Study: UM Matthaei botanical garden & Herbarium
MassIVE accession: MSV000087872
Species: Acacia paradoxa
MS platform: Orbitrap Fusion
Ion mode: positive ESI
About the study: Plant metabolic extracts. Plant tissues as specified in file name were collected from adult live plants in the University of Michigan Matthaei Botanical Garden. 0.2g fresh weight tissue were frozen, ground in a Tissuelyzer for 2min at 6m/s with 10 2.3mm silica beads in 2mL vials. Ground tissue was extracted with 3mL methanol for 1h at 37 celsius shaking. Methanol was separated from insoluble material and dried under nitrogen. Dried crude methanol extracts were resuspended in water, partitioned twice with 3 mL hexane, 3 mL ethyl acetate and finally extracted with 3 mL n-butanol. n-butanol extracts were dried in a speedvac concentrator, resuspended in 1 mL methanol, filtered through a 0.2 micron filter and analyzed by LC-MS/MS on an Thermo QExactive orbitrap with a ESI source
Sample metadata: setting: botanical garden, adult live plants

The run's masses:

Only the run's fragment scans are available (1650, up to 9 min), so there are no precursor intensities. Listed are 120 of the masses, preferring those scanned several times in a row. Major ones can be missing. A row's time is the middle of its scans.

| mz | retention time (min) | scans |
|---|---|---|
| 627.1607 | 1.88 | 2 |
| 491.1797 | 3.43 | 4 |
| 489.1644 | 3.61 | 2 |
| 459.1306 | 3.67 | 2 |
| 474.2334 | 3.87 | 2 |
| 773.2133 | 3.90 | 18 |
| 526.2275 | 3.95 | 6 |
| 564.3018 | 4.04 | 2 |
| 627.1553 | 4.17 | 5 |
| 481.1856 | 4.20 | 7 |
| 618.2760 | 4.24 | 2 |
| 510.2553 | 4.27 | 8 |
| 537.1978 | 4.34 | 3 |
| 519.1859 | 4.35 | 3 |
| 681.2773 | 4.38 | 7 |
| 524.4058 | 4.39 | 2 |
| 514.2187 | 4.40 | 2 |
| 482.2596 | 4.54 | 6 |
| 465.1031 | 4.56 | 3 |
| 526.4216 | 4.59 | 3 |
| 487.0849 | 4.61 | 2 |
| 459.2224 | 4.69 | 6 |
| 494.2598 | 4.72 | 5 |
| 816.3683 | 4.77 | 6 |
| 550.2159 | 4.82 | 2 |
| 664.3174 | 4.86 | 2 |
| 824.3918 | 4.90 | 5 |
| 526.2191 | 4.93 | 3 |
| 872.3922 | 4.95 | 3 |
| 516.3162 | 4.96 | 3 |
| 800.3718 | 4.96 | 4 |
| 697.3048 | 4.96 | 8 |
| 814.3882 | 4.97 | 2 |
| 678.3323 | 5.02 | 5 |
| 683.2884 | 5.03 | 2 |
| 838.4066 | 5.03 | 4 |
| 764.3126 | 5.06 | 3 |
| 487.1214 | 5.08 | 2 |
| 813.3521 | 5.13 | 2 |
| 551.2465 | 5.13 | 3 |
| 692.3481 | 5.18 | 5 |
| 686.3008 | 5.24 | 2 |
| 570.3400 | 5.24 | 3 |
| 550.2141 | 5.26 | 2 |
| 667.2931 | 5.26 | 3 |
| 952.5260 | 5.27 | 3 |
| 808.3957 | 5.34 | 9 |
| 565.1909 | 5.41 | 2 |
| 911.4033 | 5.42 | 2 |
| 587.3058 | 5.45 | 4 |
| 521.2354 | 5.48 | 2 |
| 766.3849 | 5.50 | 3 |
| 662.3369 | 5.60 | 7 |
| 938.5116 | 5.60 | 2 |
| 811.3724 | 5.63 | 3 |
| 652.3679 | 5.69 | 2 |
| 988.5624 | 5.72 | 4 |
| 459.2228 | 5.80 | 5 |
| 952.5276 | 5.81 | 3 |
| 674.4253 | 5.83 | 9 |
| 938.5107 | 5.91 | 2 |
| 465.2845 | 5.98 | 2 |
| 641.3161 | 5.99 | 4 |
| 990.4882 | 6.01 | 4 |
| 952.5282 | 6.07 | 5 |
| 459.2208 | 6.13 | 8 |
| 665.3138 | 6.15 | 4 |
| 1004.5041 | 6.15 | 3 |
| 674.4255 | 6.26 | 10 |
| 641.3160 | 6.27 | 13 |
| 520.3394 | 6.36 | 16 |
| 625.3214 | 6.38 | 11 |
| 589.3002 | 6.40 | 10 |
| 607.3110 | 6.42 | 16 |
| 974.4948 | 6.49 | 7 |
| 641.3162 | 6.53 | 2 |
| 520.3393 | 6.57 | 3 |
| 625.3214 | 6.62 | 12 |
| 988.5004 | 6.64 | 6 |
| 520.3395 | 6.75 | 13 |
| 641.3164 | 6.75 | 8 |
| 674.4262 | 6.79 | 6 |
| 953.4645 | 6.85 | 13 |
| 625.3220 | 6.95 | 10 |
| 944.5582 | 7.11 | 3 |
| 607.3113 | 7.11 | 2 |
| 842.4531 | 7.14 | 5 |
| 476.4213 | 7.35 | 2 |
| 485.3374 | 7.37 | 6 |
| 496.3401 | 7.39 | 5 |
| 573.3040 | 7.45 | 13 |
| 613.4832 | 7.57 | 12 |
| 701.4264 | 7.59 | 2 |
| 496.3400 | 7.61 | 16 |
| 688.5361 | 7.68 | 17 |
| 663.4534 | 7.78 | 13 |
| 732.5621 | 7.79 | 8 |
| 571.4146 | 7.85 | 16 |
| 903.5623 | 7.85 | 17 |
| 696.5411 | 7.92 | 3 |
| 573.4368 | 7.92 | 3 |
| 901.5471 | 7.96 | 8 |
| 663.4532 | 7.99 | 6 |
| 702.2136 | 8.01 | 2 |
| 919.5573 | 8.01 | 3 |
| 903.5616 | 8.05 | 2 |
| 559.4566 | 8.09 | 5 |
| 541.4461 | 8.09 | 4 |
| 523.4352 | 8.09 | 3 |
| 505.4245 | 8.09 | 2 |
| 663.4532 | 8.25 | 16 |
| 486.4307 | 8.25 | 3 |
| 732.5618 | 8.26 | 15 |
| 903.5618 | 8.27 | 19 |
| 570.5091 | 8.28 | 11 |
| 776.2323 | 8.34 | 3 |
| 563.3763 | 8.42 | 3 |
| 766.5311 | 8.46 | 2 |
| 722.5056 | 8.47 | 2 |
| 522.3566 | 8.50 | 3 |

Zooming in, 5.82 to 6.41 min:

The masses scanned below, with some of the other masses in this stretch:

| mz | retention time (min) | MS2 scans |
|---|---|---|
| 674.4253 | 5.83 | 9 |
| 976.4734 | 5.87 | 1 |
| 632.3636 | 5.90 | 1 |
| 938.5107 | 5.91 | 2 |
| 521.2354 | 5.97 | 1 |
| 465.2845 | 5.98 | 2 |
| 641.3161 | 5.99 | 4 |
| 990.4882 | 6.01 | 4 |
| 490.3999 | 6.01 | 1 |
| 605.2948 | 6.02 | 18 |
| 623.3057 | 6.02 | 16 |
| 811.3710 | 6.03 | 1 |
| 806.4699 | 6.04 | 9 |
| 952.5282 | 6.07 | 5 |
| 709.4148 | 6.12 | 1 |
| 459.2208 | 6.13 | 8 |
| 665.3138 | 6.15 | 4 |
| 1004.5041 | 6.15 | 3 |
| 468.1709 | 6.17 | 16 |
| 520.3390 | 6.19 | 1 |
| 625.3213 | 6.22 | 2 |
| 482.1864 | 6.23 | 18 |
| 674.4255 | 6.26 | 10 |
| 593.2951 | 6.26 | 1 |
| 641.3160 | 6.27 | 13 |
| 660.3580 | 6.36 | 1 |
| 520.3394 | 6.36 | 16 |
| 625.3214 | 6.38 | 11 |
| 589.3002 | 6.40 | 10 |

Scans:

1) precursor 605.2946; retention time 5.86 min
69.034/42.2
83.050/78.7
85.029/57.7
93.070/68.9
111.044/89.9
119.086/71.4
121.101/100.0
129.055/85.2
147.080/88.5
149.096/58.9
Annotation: Composition C32H45O11+; not identified further.
Peak formulas, by exact mass: 69.034 C4H5O+ | 83.050 C5H7O+ | 85.029 C4H5O2+ | 93.070 C7H9+ | 111.044 C6H7O2+ | 119.086 C9H11+ | 129.055 C6H9O3+ | 147.080 C10H11O+ | 149.096 C10H13O+

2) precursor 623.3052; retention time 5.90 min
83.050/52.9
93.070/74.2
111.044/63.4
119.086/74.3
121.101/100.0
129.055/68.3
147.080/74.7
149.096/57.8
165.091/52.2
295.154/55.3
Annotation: Composition C32H47O12+; not identified further.
Peak formulas, by exact mass: 83.050 C5H7O+ | 93.070 C7H9+ | 111.044 C6H7O2+ | 119.086 C9H11+ | 129.055 C6H9O3+ | 147.080 C10H11O+ | 149.096 C10H13O+ | 165.091 C10H13O2+ | 295.154 C16H23O5+

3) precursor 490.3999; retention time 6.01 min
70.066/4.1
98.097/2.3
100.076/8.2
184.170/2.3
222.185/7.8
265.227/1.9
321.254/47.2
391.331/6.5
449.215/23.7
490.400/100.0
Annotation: Small ions: 100.076 C5H10NO+, 70.066 C4H8N+. Formula: undetermined. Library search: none.

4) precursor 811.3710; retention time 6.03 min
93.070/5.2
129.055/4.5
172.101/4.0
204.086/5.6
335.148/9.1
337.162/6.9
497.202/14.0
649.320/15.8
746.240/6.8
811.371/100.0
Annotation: Neutral losses: C6H10O5 to 649.320. Small ions: 129.055 C6H9O3+, 93.070 C7H9+. Formula: undetermined. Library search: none.

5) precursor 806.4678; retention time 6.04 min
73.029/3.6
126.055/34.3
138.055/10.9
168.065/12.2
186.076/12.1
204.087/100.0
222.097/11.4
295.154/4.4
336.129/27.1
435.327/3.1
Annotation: C43H68NO13+; most likely C43H67NO13 as [M+H]+. No structure assigned.
Peak formulas, by exact mass: 126.055 C6H8NO2+ | 138.055 C7H8NO2+ | 168.065 C8H10NO3+ | 186.076 C8H12NO4+ | 204.087 C8H14NO5+ | 222.097 C8H16NO6+ | 295.154 C16H23O5+ | 336.129 C13H22NO9+

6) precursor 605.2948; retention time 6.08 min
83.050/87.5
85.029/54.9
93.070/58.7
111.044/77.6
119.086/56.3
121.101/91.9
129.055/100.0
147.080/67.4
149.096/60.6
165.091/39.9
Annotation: Composition C32H45O11+; not identified further.
Peak formulas, by exact mass: 83.050 C5H7O+ | 85.029 C4H5O2+ | 93.070 C7H9+ | 111.044 C6H7O2+ | 119.086 C9H11+ | 129.055 C6H9O3+ | 147.080 C10H11O+ | 149.096 C10H13O+ | 165.091 C10H13O2+

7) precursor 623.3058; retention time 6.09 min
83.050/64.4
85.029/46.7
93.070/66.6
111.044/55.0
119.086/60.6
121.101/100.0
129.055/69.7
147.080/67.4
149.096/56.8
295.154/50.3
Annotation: Composition C32H47O12+; not identified further.
Peak formulas, by exact mass: 83.050 C5H7O+ | 85.029 C4H5O2+ | 93.070 C7H9+ | 111.044 C6H7O2+ | 119.086 C9H11+ | 129.055 C6H9O3+ | 147.080 C10H11O+ | 149.096 C10H13O+ | 295.154 C16H23O5+

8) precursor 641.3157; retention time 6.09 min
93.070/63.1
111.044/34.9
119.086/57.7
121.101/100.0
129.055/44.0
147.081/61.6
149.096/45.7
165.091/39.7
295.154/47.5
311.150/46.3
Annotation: Composition C32H49O13+; not identified further.
Peak formulas, by exact mass: 93.070 C7H9+ | 111.044 C6H7O2+ | 119.086 C9H11+ | 129.055 C6H9O3+ | 147.081 C10H11O+ | 149.096 C10H13O+ | 165.091 C10H13O2+ | 295.154 C16H23O5+ | 311.150 C16H23O6+

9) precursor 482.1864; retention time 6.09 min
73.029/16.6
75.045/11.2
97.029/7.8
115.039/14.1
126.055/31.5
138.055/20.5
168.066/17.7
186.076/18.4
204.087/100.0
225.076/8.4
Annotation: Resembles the [M+H-H2O]+ spectrum of Glycan Le-A Trisaccharide (CC(=O)NC1C(O)OC(CO)C(OC2OC(C)C(O)C(O)C2O)C1OC1OC(CO)C(O)C(O)C1O, m/z 512.1974); the precursor differs by -CH2O. (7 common, 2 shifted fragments) Ion formula C19H32NO13+. The formula is firmer than the structure.
Peak formulas, by exact mass: 97.029 C5H5O2+ | 115.039 C5H7O3+ | 126.055 C6H8NO2+ | 138.055 C7H8NO2+ | 168.066 C8H10NO3+ | 186.076 C8H12NO4+ | 204.087 C8H14NO5+

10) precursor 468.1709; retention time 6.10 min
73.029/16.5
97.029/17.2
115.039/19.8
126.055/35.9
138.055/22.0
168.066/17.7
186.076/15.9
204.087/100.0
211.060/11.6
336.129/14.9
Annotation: Composition C18H30NO13+; not identified further. Likely class: Organooxygen compounds. Possibly formed in the source.
Peak formulas, by exact mass: 73.029 C3H5O2+ | 97.029 C5H5O2+ | 115.039 C5H7O3+ | 126.055 C6H8NO2+ | 138.055 C7H8NO2+ | 168.066 C8H10NO3+ | 186.076 C8H12NO4+ | 204.087 C8H14NO5+ | 211.060 C10H11O5+ | 336.129 C13H22NO9+ (loss of C5H8O4)

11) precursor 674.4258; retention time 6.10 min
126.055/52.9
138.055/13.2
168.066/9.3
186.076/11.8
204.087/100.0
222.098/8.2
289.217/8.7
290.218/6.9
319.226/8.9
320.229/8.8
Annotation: C38H60NO9+; most likely C38H59NO9 as [M+H]+. No structure assigned.
Ranked candidates for C38H59NO9 [M+H]+: CC(=O)NC1C(OC2CCC3(C)C(CCC4(C)C3CC=C3C5CC(C)(C)C6CC5(C(=O)O6)C(O)CC34C)C2(C)C)OC(CO)C(O)C1O 0.48 | something else 0.52
Peak formulas, by exact mass: 126.055 C6H8NO2+ | 138.055 C7H8NO2+ | 168.066 C8H10NO3+ | 186.076 C8H12NO4+ | 204.087 C8H14NO5+ | 222.098 C8H16NO6+ | 289.217 C19H29O2+ | 319.226 C20H31O3+

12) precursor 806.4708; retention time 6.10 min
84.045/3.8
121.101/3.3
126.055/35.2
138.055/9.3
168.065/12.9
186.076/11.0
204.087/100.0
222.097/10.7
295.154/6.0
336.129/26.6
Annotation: Composition C43H68NO13+; not identified further.
Peak formulas, by exact mass: 126.055 C6H8NO2+ | 138.055 C7H8NO2+ | 168.065 C8H10NO3+ | 186.076 C8H12NO4+ | 204.087 C8H14NO5+ | 222.097 C8H16NO6+ | 295.154 C16H23O5+ | 336.129 C13H22NO9+

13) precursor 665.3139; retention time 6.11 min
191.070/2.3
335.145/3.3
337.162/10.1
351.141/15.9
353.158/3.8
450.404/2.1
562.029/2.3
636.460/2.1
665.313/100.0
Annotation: C32H50NaO13+; most likely C32H50O13 as [M+Na]+. No structure assigned.
Peak formulas, by exact mass: 191.070 C11H11O3+ | 335.145 C25H19O+ | 337.162 C16H26NaO6+ | 353.158 C16H26NaO7+ | 665.313 C32H50NaO13+ (precursor)

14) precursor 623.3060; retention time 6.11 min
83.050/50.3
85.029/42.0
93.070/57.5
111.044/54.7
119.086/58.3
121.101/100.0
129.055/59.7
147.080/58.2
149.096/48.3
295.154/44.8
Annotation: Composition C32H47O12+; not identified further.
Peak formulas, by exact mass: 83.050 C5H7O+ | 85.029 C4H5O2+ | 93.070 C7H9+ | 111.044 C6H7O2+ | 119.086 C9H11+ | 129.055 C6H9O3+ | 147.080 C10H11O+ | 149.096 C10H13O+ | 295.154 C16H23O5+

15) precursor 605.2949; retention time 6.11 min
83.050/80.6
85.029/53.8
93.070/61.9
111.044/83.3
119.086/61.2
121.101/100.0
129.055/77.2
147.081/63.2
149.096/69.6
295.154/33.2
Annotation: Composition C32H45O11+; not identified further.
Peak formulas, by exact mass: 83.050 C5H7O+ | 85.029 C4H5O2+ | 93.070 C7H9+ | 111.044 C6H7O2+ | 119.086 C9H11+ | 129.055 C6H9O3+ | 147.081 C10H11O+ | 149.096 C10H13O+ | 295.154 C16H23O5+

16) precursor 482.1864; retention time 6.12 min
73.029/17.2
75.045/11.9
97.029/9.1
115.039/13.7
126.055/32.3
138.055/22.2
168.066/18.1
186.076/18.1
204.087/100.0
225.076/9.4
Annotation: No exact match. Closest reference: Glycan Le-A Trisaccharide, CC(=O)NC1C(O)OC(CO)C(OC2OC(C)C(O)C(O)C2O)C1OC1OC(CO)C(O)C(O)C1O ([M+H-H2O]+ 512.1974), shifted by -30.0106 (-CH2O). (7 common, 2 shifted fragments) That gives C19H32NO13+. Treat the relationship as a lead only.
Peak formulas, by exact mass: 97.029 C5H5O2+ | 115.039 C5H7O3+ | 126.055 C6H8NO2+ | 138.055 C7H8NO2+ | 168.066 C8H10NO3+ | 186.076 C8H12NO4+ | 204.087 C8H14NO5+

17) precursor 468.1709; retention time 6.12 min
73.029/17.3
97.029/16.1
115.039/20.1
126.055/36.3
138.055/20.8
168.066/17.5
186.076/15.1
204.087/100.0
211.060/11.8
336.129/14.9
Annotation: Composition C18H30NO13+; not identified further. Likely class: Organooxygen compounds. Possibly formed in the source.
Peak formulas, by exact mass: 73.029 C3H5O2+ | 97.029 C5H5O2+ | 115.039 C5H7O3+ | 126.055 C6H8NO2+ | 138.055 C7H8NO2+ | 168.066 C8H10NO3+ | 186.076 C8H12NO4+ | 204.087 C8H14NO5+ | 211.060 C10H11O5+ | 336.129 C13H22NO9+ (loss of C5H8O4)

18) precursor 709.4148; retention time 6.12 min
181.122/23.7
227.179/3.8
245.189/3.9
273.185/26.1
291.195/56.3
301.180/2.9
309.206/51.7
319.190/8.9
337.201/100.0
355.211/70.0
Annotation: Best ion formula, uncertain: C38H61O12+.
Peak formulas, by exact mass: 181.122 C11H17O2+ | 273.185 C18H25O2+ | 291.195 C18H27O3+ | 309.206 C18H29O4+ | 319.190 C19H27O4+ | 337.201 C19H29O5+ | 355.211 C19H31O6+

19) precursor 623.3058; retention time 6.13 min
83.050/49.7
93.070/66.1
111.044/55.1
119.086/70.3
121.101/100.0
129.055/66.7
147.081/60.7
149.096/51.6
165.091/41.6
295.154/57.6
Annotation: Composition C32H47O12+; not identified further.
Peak formulas, by exact mass: 83.050 C5H7O+ | 93.070 C7H9+ | 111.044 C6H7O2+ | 119.086 C9H11+ | 129.055 C6H9O3+ | 147.081 C10H11O+ | 149.096 C10H13O+ | 165.091 C10H13O2+ | 295.154 C16H23O5+

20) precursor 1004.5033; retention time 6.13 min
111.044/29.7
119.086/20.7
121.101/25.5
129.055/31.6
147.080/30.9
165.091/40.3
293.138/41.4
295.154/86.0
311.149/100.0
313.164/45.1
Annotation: C48H78NO21+; most likely C48H74O21 as [M+NH4]+. No structure assigned.
Peak formulas, by exact mass: 111.044 C6H7O2+ | 119.086 C9H11+ | 129.055 C6H9O3+ | 147.080 C10H11O+ | 165.091 C10H13O2+ | 293.138 C16H21O5+ | 295.154 C16H23O5+ | 311.149 C16H23O6+ | 313.164 C16H25O6+

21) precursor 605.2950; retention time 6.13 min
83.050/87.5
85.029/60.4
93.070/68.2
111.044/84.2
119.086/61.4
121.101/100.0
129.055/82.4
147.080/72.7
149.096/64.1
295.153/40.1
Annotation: Composition C32H45O11+; not identified further.
Peak formulas, by exact mass: 83.050 C5H7O+ | 85.029 C4H5O2+ | 93.070 C7H9+ | 111.044 C6H7O2+ | 119.086 C9H11+ | 129.055 C6H9O3+ | 147.080 C10H11O+ | 149.096 C10H13O+ | 295.153 C16H23O5+

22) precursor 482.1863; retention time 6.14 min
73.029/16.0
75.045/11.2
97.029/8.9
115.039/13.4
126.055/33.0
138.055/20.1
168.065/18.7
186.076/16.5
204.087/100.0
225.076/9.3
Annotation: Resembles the [M+H-H2O]+ spectrum of Glycan Le-A Trisaccharide (CC(=O)NC1C(O)OC(CO)C(OC2OC(C)C(O)C(O)C2O)C1OC1OC(CO)C(O)C(O)C1O, m/z 512.1974); the precursor differs by -CH2O. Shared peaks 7, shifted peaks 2. Ion formula C19H32NO13+. The link is tentative.
Peak formulas, by exact mass: 97.029 C5H5O2+ | 115.039 C5H7O3+ | 126.055 C6H8NO2+ | 138.055 C7H8NO2+ | 168.065 C8H10NO3+ | 186.076 C8H12NO4+ | 204.087 C8H14NO5+

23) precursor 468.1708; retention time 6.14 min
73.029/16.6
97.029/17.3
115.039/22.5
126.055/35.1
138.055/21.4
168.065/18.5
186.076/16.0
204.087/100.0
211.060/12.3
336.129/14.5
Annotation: Composition C18H30NO13+; not identified further. Likely class: Organooxygen compounds. Possibly formed in the source.
Peak formulas, by exact mass: 73.029 C3H5O2+ | 97.029 C5H5O2+ | 115.039 C5H7O3+ | 126.055 C6H8NO2+ | 138.055 C7H8NO2+ | 168.065 C8H10NO3+ | 186.076 C8H12NO4+ | 204.087 C8H14NO5+ | 211.060 C10H11O5+ | 336.129 C13H22NO9+ (loss of C5H8O4)

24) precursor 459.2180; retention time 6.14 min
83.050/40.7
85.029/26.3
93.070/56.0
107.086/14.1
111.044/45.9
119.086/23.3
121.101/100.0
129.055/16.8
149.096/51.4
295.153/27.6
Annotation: Candidate ion formulas, none certain: C17H35N2O12+ 0.55; C29H31O5+ 0.31. If C17H35N2O12+: assigned ions: 295.153 C16H23O5+, 149.096 C10H13O+, 129.055 C6H9O3+, 119.086 C9H11+, 111.044 C6H7O2+, 107.086 C8H11+, 93.070 C7H9+, 85.029 C4H5O2+, 83.050 C5H7O+. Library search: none.

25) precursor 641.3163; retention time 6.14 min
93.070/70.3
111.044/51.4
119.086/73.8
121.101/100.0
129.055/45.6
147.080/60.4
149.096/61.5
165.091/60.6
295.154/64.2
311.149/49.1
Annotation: Composition C32H49O13+; not identified further.
Peak formulas, by exact mass: 93.070 C7H9+ | 111.044 C6H7O2+ | 119.086 C9H11+ | 129.055 C6H9O3+ | 147.080 C10H11O+ | 149.096 C10H13O+ | 165.091 C10H13O2+ | 295.154 C16H23O5+ | 311.149 C16H23O6+

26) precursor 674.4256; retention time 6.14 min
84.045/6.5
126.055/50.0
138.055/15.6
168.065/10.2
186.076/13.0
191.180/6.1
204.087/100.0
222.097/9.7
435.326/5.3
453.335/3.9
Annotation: C38H60NO9+; most likely C38H59NO9 as [M+H]+. No structure assigned.
Ranked candidates for C38H59NO9 [M+H]+: CC(=O)NC1C(OC2CCC3(C)C(CCC4(C)C3CC=C3C5CC(C)(C)C6CC5(C(=O)O6)C(O)CC34C)C2(C)C)OC(CO)C(O)C1O 0.48 | something else 0.52
Peak formulas, by exact mass: 84.045 C4H6NO+ | 126.055 C6H8NO2+ | 138.055 C7H8NO2+ | 168.065 C8H10NO3+ | 186.076 C8H12NO4+ | 191.180 C14H23+ | 204.087 C8H14NO5+ | 222.097 C8H16NO6+ | 435.326 C30H43O2+

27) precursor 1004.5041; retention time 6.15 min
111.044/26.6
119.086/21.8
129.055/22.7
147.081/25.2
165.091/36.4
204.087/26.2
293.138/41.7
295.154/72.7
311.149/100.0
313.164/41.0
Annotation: Composition C48H78NO21+; not identified further.
Peak formulas, by exact mass: 111.044 C6H7O2+ | 119.086 C9H11+ | 129.055 C6H9O3+ | 147.081 C10H11O+ | 165.091 C10H13O2+ | 204.087 C8H14NO5+ | 293.138 C16H21O5+ | 295.154 C16H23O5+ | 311.149 C16H23O6+ | 313.164 C16H25O6+

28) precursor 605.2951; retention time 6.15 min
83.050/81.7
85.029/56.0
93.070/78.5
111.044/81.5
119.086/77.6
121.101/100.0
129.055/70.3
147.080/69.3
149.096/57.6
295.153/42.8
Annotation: Composition C32H45O11+; not identified further.
Peak formulas, by exact mass: 83.050 C5H7O+ | 85.029 C4H5O2+ | 93.070 C7H9+ | 111.044 C6H7O2+ | 119.086 C9H11+ | 129.055 C6H9O3+ | 147.080 C10H11O+ | 149.096 C10H13O+ | 295.153 C16H23O5+

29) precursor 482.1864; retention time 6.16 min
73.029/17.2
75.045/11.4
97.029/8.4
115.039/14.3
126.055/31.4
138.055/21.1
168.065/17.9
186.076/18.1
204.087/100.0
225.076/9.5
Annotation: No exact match. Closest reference: Glycan Le-A Trisaccharide, CC(=O)NC1C(O)OC(CO)C(OC2OC(C)C(O)C(O)C2O)C1OC1OC(CO)C(O)C(O)C1O ([M+H-H2O]+ 512.1974), shifted by -30.0106 (-CH2O). 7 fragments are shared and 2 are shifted. That gives C19H32NO13+. The formula is firmer than the structure.
Peak formulas, by exact mass: 97.029 C5H5O2+ | 115.039 C5H7O3+ | 126.055 C6H8NO2+ | 138.055 C7H8NO2+ | 168.065 C8H10NO3+ | 186.076 C8H12NO4+ | 204.087 C8H14NO5+

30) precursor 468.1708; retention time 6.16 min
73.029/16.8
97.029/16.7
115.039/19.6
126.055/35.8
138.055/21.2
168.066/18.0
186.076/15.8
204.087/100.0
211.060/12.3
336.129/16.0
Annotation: Composition C18H30NO13+; not identified further. Possibly formed in the source.
Peak formulas, by exact mass: 73.029 C3H5O2+ | 97.029 C5H5O2+ | 115.039 C5H7O3+ | 126.055 C6H8NO2+ | 138.055 C7H8NO2+ | 168.066 C8H10NO3+ | 186.076 C8H12NO4+ | 204.087 C8H14NO5+ | 211.060 C10H11O5+ | 336.129 C13H22NO9+ (loss of C5H8O4)

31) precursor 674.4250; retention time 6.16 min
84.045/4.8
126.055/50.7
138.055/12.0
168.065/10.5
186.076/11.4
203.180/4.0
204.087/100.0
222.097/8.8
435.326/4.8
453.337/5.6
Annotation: C38H60NO9+; most likely C38H59NO9 as [M+H]+. No structure assigned.
Ranked candidates for C38H59NO9 [M+H]+: CC(=O)NC1C(OC2CCC3(C)C(CCC4(C)C3CC=C3C5CC(C)(C)C6CC5(C(=O)O6)C(O)CC34C)C2(C)C)OC(CO)C(O)C1O 0.48 | something else 0.52
Peak formulas, by exact mass: 84.045 C4H6NO+ | 126.055 C6H8NO2+ | 138.055 C7H8NO2+ | 168.065 C8H10NO3+ | 186.076 C8H12NO4+ | 204.087 C8H14NO5+ | 222.097 C8H16NO6+ | 435.326 C30H43O2+ | 453.337 C30H45O3+

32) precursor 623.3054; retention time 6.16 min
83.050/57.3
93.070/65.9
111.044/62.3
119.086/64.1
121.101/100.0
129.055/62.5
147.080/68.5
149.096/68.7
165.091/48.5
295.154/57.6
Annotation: Composition C32H47O12+; not identified further.
Peak formulas, by exact mass: 83.050 C5H7O+ | 93.070 C7H9+ | 111.044 C6H7O2+ | 119.086 C9H11+ | 129.055 C6H9O3+ | 147.080 C10H11O+ | 149.096 C10H13O+ | 165.091 C10H13O2+ | 295.154 C16H23O5+

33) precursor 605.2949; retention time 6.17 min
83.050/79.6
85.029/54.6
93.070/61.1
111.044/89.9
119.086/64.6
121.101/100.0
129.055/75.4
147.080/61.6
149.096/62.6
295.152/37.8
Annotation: Composition C32H45O11+; not identified further.
Peak formulas, by exact mass: 83.050 C5H7O+ | 85.029 C4H5O2+ | 93.070 C7H9+ | 111.044 C6H7O2+ | 119.086 C9H11+ | 129.055 C6H9O3+ | 147.080 C10H11O+ | 149.096 C10H13O+

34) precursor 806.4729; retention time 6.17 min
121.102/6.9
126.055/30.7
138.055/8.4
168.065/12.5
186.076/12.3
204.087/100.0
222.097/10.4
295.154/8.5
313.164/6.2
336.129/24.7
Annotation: C43H68NO13+; most likely C43H67NO13 as [M+H]+. No structure assigned.
Peak formulas, by exact mass: 126.055 C6H8NO2+ | 138.055 C7H8NO2+ | 168.065 C8H10NO3+ | 186.076 C8H12NO4+ | 204.087 C8H14NO5+ | 222.097 C8H16NO6+ | 295.154 C16H23O5+ | 313.164 C16H25O6+ | 336.129 C13H22NO9+

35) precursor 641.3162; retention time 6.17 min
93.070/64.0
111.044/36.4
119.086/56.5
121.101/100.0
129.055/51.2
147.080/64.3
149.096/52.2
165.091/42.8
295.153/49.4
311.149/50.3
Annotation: Composition C32H49O13+; not identified further.
Peak formulas, by exact mass: 93.070 C7H9+ | 111.044 C6H7O2+ | 119.086 C9H11+ | 129.055 C6H9O3+ | 147.080 C10H11O+ | 149.096 C10H13O+ | 165.091 C10H13O2+ | 295.153 C16H23O5+ | 311.149 C16H23O6+

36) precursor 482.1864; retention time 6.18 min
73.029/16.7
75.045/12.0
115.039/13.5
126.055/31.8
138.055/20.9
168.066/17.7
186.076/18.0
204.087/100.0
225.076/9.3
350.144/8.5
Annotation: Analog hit: Glycan Le-A Trisaccharide | CC(=O)NC1C(O)OC(CO)C(OC2OC(C)C(O)C(O)C2O)C1OC1OC(CO)C(O)C(O)C1O | [M+H-H2O]+ | delta -30.0106 | -CH2O. (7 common, 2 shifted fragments) That gives C19H32NO13+. The formula is firmer than the structure.
Peak formulas, by exact mass: 115.039 C5H7O3+ | 126.055 C6H8NO2+ | 138.055 C7H8NO2+ | 168.066 C8H10NO3+ | 186.076 C8H12NO4+ | 204.087 C8H14NO5+

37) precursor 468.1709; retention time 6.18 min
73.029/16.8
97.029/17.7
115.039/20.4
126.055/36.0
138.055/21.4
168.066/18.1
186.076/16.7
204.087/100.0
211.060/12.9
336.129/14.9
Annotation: Composition C18H30NO13+; not identified further.
Peak formulas, by exact mass: 73.029 C3H5O2+ | 97.029 C5H5O2+ | 115.039 C5H7O3+ | 126.055 C6H8NO2+ | 138.055 C7H8NO2+ | 168.066 C8H10NO3+ | 186.076 C8H12NO4+ | 204.087 C8H14NO5+ | 211.060 C10H11O5+ | 336.129 C13H22NO9+ (loss of C5H8O4)

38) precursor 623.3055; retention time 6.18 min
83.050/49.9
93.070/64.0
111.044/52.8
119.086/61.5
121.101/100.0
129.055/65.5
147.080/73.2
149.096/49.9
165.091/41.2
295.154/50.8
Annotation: Composition C32H47O12+; not identified further.
Peak formulas, by exact mass: 83.050 C5H7O+ | 93.070 C7H9+ | 111.044 C6H7O2+ | 119.086 C9H11+ | 129.055 C6H9O3+ | 147.080 C10H11O+ | 149.096 C10H13O+ | 165.091 C10H13O2+ | 295.154 C16H23O5+

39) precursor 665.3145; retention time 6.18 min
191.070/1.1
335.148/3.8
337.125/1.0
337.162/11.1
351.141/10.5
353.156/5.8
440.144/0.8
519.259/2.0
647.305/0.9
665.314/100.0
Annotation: C32H50NaO13+; most likely C32H50O13 as [M+Na]+. No structure assigned.
Peak formulas, by exact mass: 191.070 C11H11O3+ | 335.148 C16H24NaO6+ | 337.162 C16H26NaO6+ | 351.141 C16H24NaO7+ | 353.156 C25H21O2+ | 519.259 C26H40NaO9+ (loss of C6H10O4) | 647.305 C32H48NaO12+ (loss of H2O) | 665.314 C32H50NaO13+ (precursor)

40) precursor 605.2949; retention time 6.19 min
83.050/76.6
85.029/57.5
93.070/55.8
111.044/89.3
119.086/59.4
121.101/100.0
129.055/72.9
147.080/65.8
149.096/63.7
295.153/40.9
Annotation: Composition C32H45O11+; not identified further.
Peak formulas, by exact mass: 83.050 C5H7O+ | 85.029 C4H5O2+ | 93.070 C7H9+ | 111.044 C6H7O2+ | 119.086 C9H11+ | 129.055 C6H9O3+ | 147.080 C10H11O+ | 149.096 C10H13O+

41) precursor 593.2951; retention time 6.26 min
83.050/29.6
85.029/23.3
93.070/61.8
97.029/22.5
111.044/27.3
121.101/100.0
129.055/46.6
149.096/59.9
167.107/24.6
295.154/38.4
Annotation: Best ion formula, uncertain: C31H45O11+.
Peak formulas, by exact mass: 83.050 C5H7O+ | 85.029 C4H5O2+ | 93.070 C7H9+ | 97.029 C5H5O2+ | 111.044 C6H7O2+ | 129.055 C6H9O3+ | 149.096 C10H13O+ | 167.107 C10H15O2+ | 295.154 C16H23O5+

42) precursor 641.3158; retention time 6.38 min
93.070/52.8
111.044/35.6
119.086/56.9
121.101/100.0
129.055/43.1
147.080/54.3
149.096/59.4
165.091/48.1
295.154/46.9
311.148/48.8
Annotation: Composition C32H49O13+; not identified further.
Peak formulas, by exact mass: 93.070 C7H9+ | 111.044 C6H7O2+ | 119.086 C9H11+ | 129.055 C6H9O3+ | 147.080 C10H11O+ | 149.096 C10H13O+ | 165.091 C10H13O2+ | 295.154 C16H23O5+ | 311.148 C16H23O6+

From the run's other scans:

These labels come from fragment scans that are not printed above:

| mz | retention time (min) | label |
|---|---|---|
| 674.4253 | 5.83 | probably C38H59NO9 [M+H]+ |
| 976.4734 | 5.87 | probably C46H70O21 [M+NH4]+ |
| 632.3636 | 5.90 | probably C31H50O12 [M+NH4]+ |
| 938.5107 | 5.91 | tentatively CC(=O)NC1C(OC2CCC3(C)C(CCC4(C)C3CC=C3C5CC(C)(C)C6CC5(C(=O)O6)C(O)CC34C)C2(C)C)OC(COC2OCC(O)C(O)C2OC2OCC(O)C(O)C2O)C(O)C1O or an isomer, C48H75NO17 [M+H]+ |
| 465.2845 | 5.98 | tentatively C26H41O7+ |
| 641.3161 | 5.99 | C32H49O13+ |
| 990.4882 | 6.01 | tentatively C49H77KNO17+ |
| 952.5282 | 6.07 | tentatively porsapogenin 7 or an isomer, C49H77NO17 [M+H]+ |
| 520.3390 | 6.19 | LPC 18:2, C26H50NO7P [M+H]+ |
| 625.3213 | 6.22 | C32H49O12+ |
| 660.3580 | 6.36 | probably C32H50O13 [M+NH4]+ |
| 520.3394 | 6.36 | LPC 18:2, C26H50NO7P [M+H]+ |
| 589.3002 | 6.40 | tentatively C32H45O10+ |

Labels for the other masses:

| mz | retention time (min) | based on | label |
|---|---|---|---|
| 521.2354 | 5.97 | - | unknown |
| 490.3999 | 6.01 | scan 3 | unknown |
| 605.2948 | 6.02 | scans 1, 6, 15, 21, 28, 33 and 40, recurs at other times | C32H45O11+ (perhaps background, or a peak's tail) |
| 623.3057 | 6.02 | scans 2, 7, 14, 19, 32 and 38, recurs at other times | C32H47O12+ (perhaps background, or a peak's tail) |
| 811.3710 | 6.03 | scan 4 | unknown |
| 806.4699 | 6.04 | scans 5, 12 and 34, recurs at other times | probably C43H67NO13 [M+H]+ (perhaps background, or a peak's tail) |
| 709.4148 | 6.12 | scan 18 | tentatively C38H61O12+ |
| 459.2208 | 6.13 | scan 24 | unknown |
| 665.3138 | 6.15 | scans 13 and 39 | probably C32H50O13 [M+Na]+ |
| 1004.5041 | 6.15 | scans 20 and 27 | probably C48H74O21 [M+NH4]+ |
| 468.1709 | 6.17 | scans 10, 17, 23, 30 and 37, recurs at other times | C18H30NO13+ (perhaps background, or a peak's tail) |
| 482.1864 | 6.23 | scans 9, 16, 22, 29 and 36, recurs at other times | C19H32NO13+ (perhaps background, or a peak's tail) |
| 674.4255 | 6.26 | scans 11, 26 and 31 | probably C38H59NO9 [M+H]+ |
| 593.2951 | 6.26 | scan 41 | tentatively C31H45O11+ |
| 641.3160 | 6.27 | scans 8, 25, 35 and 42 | C32H49O13+ |
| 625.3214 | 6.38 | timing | probably [M+H-H2O]+ of the molecule that gives 660.3580 (C32H50O13) |

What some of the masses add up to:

- At 6.36 min, 2 masses probably come from one molecule, C32H50O13: 660.3580 [M+NH4]+ and 625.3214 [M+H-H2O]+.